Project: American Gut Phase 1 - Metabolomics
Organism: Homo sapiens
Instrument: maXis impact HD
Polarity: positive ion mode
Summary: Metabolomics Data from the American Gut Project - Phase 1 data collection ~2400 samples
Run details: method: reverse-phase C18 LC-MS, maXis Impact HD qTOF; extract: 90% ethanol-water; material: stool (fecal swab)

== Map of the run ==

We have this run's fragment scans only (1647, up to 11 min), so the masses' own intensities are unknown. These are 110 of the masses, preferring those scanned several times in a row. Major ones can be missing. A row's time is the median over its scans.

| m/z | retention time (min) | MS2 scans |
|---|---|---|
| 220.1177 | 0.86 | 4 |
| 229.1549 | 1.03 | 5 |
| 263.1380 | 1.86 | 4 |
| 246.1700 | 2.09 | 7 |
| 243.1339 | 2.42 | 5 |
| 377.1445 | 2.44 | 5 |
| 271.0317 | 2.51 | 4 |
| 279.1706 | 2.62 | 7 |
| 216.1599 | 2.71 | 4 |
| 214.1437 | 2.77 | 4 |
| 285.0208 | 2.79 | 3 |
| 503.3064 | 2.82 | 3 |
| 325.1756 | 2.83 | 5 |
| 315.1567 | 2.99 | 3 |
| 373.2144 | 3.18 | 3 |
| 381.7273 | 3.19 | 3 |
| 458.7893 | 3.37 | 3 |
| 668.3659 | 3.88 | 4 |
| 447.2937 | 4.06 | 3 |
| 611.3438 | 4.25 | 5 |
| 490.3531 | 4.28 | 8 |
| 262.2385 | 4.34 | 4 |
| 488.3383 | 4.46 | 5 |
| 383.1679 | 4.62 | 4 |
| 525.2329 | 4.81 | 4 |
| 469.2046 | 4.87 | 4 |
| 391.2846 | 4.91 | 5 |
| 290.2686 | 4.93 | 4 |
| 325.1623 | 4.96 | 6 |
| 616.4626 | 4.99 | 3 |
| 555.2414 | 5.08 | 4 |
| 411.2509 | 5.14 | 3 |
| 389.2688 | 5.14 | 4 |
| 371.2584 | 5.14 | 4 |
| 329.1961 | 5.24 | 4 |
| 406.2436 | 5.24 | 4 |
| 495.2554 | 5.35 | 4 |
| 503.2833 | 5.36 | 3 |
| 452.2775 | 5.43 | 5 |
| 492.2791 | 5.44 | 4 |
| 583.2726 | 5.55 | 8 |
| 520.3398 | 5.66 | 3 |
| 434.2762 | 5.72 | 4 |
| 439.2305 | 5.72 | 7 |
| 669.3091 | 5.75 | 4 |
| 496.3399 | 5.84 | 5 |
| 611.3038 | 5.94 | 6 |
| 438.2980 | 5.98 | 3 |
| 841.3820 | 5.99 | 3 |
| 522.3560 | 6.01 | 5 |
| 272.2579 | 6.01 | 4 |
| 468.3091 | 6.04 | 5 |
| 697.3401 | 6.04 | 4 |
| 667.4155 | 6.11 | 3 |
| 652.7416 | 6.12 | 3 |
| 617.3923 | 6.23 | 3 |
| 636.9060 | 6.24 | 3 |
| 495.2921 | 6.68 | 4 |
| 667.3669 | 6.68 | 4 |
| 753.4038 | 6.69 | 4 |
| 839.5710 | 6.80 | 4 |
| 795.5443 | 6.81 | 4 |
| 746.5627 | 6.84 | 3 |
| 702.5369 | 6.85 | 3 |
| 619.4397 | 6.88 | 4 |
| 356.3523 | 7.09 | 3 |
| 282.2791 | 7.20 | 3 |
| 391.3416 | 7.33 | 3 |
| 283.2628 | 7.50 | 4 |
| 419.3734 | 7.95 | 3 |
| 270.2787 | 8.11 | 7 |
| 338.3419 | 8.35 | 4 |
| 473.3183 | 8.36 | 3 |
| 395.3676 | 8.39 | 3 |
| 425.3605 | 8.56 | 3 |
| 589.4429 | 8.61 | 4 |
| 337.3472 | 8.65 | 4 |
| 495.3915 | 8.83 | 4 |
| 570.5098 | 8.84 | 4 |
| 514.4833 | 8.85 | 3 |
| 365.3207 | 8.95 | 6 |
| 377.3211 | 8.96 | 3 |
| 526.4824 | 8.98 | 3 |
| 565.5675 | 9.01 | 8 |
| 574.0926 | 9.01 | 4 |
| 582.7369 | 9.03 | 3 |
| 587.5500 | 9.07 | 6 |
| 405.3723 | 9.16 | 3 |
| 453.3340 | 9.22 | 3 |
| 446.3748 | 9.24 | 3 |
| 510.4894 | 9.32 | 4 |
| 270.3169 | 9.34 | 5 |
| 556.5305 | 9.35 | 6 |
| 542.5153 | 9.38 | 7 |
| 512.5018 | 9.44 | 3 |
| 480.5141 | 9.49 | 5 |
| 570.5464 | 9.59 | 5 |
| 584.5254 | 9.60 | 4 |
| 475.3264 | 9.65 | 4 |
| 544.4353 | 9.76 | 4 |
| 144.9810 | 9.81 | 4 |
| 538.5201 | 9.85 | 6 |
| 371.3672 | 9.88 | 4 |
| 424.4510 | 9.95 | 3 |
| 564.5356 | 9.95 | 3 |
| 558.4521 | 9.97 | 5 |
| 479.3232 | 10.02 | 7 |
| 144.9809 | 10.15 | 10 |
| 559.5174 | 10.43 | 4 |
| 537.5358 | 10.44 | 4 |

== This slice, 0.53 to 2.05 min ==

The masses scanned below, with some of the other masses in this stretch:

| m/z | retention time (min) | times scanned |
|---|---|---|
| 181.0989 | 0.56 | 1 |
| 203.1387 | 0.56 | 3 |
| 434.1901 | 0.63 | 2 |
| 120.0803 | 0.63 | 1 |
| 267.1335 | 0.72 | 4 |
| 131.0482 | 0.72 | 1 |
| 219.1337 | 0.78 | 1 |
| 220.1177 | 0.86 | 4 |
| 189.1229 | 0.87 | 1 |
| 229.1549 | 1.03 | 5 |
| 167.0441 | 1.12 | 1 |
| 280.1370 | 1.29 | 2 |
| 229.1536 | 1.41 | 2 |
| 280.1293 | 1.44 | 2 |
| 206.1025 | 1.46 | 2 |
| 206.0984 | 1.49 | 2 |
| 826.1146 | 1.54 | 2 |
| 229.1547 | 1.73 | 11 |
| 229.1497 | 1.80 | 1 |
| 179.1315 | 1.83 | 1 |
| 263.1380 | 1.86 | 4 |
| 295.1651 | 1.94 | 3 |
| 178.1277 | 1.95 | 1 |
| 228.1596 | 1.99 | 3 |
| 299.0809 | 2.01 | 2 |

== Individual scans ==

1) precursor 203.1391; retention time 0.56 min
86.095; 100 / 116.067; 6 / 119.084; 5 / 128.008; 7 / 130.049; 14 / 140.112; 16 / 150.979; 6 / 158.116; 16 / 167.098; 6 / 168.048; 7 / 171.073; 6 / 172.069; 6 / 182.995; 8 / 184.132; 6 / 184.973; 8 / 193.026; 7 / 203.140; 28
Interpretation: Tentative composition C9H19N2O3+.
Peak assignments: 203.140: C9H19N2O3+ (precursor); 158.116: C8H16NO2+ loss of CH3NO; 130.049: C5H8NO3+ loss of C4H11N; 86.095: C5H12N+
Ranked candidates for C9H18N2O3 [M+H]+: Leu-ala, CC(C)CC(N)C(=O)NC(C)C(=O)O: 13%; Ala-Ile, CCC(C)C(NC(=O)C(C)N)C(=O)O: 7%; other: 80%

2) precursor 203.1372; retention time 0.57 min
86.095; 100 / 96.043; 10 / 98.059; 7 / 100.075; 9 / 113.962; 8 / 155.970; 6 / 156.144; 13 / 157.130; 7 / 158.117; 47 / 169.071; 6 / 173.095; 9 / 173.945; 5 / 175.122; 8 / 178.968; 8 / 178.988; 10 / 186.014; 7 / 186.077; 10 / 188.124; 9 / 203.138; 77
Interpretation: By mass alone: 100.075 C5H10NO+, 98.059 C5H8NO+, 86.095 C5H12N+. Possible markers: 86.095 (leucine or isoleucine immonium).

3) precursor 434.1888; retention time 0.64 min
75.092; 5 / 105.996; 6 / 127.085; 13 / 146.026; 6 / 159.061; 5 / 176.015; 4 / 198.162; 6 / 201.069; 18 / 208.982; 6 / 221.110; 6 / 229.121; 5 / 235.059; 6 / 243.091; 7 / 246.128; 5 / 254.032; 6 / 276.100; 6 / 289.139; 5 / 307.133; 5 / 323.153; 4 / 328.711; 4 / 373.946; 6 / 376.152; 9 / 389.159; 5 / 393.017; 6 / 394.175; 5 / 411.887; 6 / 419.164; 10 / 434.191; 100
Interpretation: By mass alone: 75.092 C3H11N2+.

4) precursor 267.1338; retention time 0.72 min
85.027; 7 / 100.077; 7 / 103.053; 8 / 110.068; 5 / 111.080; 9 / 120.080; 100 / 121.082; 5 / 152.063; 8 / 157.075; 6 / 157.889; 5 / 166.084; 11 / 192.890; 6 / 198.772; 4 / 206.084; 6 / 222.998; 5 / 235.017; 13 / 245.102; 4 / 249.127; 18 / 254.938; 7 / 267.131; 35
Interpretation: Likely formula C13H18N2O4 ([M+H]+, ion C13H19N2O4+).
Peak assignments: 267.131: C13H19N2O4+ (precursor); 157.075: C10H9N2+; 120.080: C8H10N+; 111.080: C7H11O+; 85.027: C4H5O2+
Ranked candidates for C13H18N2O4 [M+H]+: H-Thr-Phe-OH, CC(O)C(N)C(=O)NC(Cc1ccccc1)C(=O)O: 5%; 2-(2-hydroxypropylcarbamoylamino)-3-phenylpropanoic acid, CC(O)CNC(=O)NC(Cc1ccccc1)C(=O)O: 5%; NCC(O)CC(=O)NC(Cc1ccccc1)C(=O)O (in silico): 3%; other: 87%

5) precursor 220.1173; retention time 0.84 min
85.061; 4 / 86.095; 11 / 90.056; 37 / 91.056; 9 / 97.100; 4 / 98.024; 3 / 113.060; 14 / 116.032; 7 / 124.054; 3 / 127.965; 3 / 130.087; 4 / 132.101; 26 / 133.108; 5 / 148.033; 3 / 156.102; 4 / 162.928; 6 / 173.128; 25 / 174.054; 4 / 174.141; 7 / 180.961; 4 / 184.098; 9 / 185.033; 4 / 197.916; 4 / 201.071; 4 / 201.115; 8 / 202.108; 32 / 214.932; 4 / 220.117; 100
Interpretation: Composition C9H18NO5+; not identified further. A better scan would help confirm this.

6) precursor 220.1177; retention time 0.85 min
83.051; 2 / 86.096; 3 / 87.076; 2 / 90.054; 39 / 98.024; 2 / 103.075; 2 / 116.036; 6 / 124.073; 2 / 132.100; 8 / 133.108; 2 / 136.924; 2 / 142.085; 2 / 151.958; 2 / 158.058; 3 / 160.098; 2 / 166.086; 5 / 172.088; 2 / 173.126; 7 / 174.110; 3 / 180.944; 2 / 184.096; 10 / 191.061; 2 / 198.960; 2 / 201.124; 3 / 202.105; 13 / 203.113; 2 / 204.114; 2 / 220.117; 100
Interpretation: Composition C9H18NO5+; not identified further. A better scan would help confirm this.

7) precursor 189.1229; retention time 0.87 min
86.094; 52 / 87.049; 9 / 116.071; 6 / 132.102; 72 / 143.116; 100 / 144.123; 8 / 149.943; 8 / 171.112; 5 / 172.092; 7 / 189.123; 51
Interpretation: [M+H]+ of C8H16N2O3; a weak lead is Gly-Leu, CC(C)CC(NC(=O)CN)C(=O)O or something close to it. A better scan would help confirm this.
Peak assignments: 189.123: C8H17N2O3+ (precursor); 171.112: C8H15N2O2+ loss of H2O; 143.116: C7H15N2O+ loss of CH2O2; 132.102: C6H14NO2+ loss of C2H3NO; 116.071: C5H10NO2+ loss of C3H7NO

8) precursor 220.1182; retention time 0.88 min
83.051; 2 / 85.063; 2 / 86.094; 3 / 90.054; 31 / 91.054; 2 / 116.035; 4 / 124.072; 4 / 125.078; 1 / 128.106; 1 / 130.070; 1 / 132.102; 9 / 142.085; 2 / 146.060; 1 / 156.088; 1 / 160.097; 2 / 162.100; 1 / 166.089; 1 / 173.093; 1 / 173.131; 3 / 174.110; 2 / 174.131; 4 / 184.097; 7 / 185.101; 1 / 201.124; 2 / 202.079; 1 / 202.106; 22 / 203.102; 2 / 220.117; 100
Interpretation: Tentatively pantothenic acid, CC(C)(CO)C(O)C(=O)NCCC(=O)O (C9H17NO5, [M+H]+). A better scan would help confirm this.
Peak assignments: 220.117: C9H18NO5+ (precursor); 202.106: C9H16NO4+ loss of H2O; 160.097: C7H14NO3+ loss of C2H4O2; 142.085: C7H12NO2+ loss of C2H6O3; 132.102: C6H14NO2+ loss of C3H4O3; 116.035: C4H6NO3+; 91.054: C7H7+; 90.054: C3H8NO2+
Ranked candidates for C9H17NO5 [M+H]+: pantothenic acid, CC(C)(CO)C(O)C(=O)NCCC(=O)O: 52%; 2-[(2,4-dihydroxy-3,3-dimethylbutanoyl)amino]propanoic acid, CC(NC(=O)C(O)C(C)(C)CO)C(=O)O: 3%; other: 45%

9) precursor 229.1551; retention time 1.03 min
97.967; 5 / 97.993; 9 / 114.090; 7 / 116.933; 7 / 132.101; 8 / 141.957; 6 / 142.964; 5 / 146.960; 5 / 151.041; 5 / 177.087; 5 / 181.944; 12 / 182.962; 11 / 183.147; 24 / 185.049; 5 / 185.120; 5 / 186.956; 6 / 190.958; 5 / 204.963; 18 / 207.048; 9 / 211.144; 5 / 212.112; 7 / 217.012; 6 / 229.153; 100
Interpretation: Tentative composition C11H21N2O3+. A better scan would help confirm this.

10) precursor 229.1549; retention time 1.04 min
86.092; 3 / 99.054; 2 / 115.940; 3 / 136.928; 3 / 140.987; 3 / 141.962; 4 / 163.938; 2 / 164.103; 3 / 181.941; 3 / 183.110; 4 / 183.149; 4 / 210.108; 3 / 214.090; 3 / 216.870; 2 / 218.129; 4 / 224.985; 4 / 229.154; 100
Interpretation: Composition C11H21N2O3+; not identified further. A better scan would help confirm this.

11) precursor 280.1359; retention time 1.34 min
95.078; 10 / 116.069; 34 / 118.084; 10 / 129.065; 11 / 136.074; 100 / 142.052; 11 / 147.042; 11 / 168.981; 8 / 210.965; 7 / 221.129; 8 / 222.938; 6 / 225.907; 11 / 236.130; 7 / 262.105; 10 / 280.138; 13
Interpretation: Tentative composition C15H22NO2S+. A better scan would help confirm this.
Peak assignments: 280.138: C15H22NO2S+ (precursor); 136.074: C8H10NO+

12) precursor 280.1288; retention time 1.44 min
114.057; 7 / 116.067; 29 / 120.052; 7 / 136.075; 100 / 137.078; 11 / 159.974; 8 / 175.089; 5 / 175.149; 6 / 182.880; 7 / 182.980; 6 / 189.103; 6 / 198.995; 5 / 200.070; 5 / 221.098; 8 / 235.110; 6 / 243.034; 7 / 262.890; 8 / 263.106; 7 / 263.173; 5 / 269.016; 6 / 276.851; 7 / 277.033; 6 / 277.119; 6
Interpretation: Tentative composition C13H18N3O4+.
Peak assignments: 200.070: C12H10NO2+; 136.075: C8H10NO+

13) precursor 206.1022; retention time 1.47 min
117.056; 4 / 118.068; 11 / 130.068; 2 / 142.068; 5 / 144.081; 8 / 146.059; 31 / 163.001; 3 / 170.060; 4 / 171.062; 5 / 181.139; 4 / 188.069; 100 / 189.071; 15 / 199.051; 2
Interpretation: Tentative composition C8H16NO5+. The call may need more than this one scan.

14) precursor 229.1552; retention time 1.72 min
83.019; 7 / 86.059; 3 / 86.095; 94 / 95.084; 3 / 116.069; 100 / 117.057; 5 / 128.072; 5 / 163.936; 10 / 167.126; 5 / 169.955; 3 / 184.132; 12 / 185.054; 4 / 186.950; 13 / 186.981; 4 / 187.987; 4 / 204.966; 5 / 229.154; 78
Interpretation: Composition C11H21N2O3+; not identified further. A better scan would help confirm this.

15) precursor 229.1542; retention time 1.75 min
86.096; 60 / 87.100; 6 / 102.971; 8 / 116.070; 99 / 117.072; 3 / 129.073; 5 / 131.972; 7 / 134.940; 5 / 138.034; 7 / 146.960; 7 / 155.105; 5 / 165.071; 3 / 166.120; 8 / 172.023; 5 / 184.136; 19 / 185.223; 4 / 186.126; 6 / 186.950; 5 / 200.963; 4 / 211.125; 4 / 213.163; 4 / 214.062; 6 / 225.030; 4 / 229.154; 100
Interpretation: Likely formula C11H20N2O3 ([M+H]+, ion C11H21N2O3+).
Peak assignments: 229.154: C11H21N2O3+ (precursor); 116.070: C5H10NO2+; 86.096: C5H12N+
Ranked candidates for C11H20N2O3 [M+H]+: H-Ile-Pro-OH, CCC(C)C(N)C(=O)N1CCCC1C(=O)O: 25%; Leucylproline, CC(C)CC(N)C(=O)N1CCCC1C(=O)O: 11%; other: 64%

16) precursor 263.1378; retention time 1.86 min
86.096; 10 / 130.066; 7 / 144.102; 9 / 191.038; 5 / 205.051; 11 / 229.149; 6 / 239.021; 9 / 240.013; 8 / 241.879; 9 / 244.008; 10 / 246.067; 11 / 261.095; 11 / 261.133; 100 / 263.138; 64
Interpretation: By mass alone: 144.102 C7H14NO2+, 86.096 C5H12N+.

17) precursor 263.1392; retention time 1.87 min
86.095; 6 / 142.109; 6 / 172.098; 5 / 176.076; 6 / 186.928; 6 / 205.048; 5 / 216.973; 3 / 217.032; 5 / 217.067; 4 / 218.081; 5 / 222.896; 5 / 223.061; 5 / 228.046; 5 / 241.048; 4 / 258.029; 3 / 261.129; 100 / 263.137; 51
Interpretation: Tentative composition C14H19N2O3+. Another ion of the same compound would help confirm this.

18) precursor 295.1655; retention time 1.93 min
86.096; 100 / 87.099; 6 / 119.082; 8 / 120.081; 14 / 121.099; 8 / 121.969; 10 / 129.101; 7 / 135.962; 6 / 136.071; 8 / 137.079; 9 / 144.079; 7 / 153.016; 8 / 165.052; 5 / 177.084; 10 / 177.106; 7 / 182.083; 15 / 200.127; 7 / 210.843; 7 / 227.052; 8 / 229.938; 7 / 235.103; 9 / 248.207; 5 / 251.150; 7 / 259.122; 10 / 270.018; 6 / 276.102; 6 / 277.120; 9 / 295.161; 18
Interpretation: [M+H]+ of C15H22N2O4; a weak lead is H-Leu-Tyr-OH, CC(C)CC(N)C(=O)NC(Cc1ccc(O)cc1)C(=O)O or something close to it.
Peak assignments: 295.161: C15H23N2O4+ (precursor); 200.127: C10H18NO3+ loss of C5H5NO; 182.083: C12H10N2+•; 129.101: C6H13N2O+; 120.081: C8H10N+; 119.082: C4H11N2O2+; 86.096: C5H12N+
Ranked candidates for C15H22N2O4 [M+H]+: H-Leu-Tyr-OH, CC(C)CC(N)C(=O)NC(Cc1ccc(O)cc1)C(=O)O: 22%; Ile-Tyr, CCC(C)C(N)C(=O)NC(Cc1ccc(O)cc1)C(=O)O: 7%; other: 71%

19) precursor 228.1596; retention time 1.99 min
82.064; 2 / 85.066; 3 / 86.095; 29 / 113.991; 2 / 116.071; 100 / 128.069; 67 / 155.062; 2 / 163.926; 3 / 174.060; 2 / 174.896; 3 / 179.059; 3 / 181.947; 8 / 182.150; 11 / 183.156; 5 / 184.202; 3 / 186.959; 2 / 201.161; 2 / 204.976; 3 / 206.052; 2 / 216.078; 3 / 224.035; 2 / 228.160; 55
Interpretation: Composition C12H22NO3+; not identified further. A better scan would help confirm this.

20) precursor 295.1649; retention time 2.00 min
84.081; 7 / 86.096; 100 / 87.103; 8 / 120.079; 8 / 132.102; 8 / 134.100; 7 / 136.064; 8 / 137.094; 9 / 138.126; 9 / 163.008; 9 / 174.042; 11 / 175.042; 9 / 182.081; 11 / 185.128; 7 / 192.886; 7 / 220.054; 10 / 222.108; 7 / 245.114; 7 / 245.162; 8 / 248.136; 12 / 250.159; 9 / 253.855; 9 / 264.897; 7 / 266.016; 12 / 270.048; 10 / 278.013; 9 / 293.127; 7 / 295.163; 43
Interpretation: Likely formula C15H22N2O4 ([M+H]+, ion C15H23N2O4+).
Peak assignments: 295.163: C15H23N2O4+ (precursor); 185.128: C9H17N2O2+; 182.081: C9H12NO3+; 86.096: C5H12N+; 84.081: C5H10N+

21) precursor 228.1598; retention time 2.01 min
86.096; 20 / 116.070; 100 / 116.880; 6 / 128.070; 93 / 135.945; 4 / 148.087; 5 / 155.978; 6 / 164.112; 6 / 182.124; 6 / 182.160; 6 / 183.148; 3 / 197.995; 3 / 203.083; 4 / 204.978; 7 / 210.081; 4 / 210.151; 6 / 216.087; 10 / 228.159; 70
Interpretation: Composition C12H22NO3+; not identified further. A better scan would help confirm this.
Peak assignments: 228.159: C12H22NO3+ (precursor); 128.070: C6H10NO2+; 116.070: C5H10NO2+; 86.096: C5H12N+

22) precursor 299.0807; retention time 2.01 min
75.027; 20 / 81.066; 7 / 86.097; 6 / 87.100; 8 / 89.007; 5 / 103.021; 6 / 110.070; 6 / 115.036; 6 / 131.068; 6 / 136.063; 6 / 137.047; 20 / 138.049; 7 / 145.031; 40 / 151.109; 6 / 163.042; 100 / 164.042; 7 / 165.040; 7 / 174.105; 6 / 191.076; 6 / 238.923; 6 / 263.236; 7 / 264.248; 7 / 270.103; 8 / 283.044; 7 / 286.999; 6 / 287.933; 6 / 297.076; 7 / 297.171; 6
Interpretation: Tentatively 5'-Methylthioinosine, CSCC1OC(n2cnc3c(=O)[nH]cnc32)C(O)C1O (C11H14N4O4S, [M+H]+).
Peak assignments: 191.076: C5H11N4O4+; 165.040: C6H5N4O2+; 163.042: C6H11O3S+; 145.031: C6H9O2S+; 137.047: C7H7NO2+•; 110.070: C5H8N3+; 103.021: C4H7OS+; 86.097: C5H12N+
Ranked candidates for C11H14N4O4S [M+H]+: 5'-Methylthioinosine, CSCC1OC(n2cnc3c(=O)[nH]cnc32)C(O)C1O: 52%; CSC1OC(Cn2cnc3c(=O)[nH]cnc32)C(O)C1O: 6%; other: 42%

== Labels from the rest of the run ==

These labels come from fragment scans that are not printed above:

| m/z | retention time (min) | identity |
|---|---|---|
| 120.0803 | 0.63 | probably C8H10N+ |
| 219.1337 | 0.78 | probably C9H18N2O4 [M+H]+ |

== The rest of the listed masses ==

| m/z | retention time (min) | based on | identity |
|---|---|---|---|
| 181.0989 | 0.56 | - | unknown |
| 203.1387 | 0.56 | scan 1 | tentatively C9H19N2O3+ |
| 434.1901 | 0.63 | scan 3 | unknown |
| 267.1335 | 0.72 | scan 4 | probably C13H18N2O4 [M+H]+ |
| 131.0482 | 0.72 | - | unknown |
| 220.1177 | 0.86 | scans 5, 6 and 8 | tentatively pantothenic acid, C9H17NO5 [M+H]+ |
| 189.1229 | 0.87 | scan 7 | tentatively Gly-Leu or an isomer, C8H16N2O3 [M+H]+ |
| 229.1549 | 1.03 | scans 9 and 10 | tentatively C11H21N2O3+ |
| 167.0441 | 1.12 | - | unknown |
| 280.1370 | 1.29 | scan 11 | tentatively C15H22NO2S+ |
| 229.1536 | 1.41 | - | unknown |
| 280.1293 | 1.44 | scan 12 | tentatively C13H18N3O4+ |
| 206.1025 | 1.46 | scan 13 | tentatively C8H16NO5+ |
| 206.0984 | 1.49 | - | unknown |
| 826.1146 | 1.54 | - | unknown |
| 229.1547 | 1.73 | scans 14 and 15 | probably C11H20N2O3 [M+H]+ |
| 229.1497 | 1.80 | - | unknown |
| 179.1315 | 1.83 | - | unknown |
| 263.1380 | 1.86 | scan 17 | tentatively C14H19N2O3+ |
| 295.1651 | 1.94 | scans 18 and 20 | tentatively H-Leu-Tyr-OH or an isomer, C15H22N2O4 [M+H]+ |
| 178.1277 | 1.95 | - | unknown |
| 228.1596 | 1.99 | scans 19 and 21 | probably C12H22NO3+ |
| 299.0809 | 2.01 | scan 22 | tentatively 5'-Methylthioinosine, C11H14N4O4S [M+H]+ |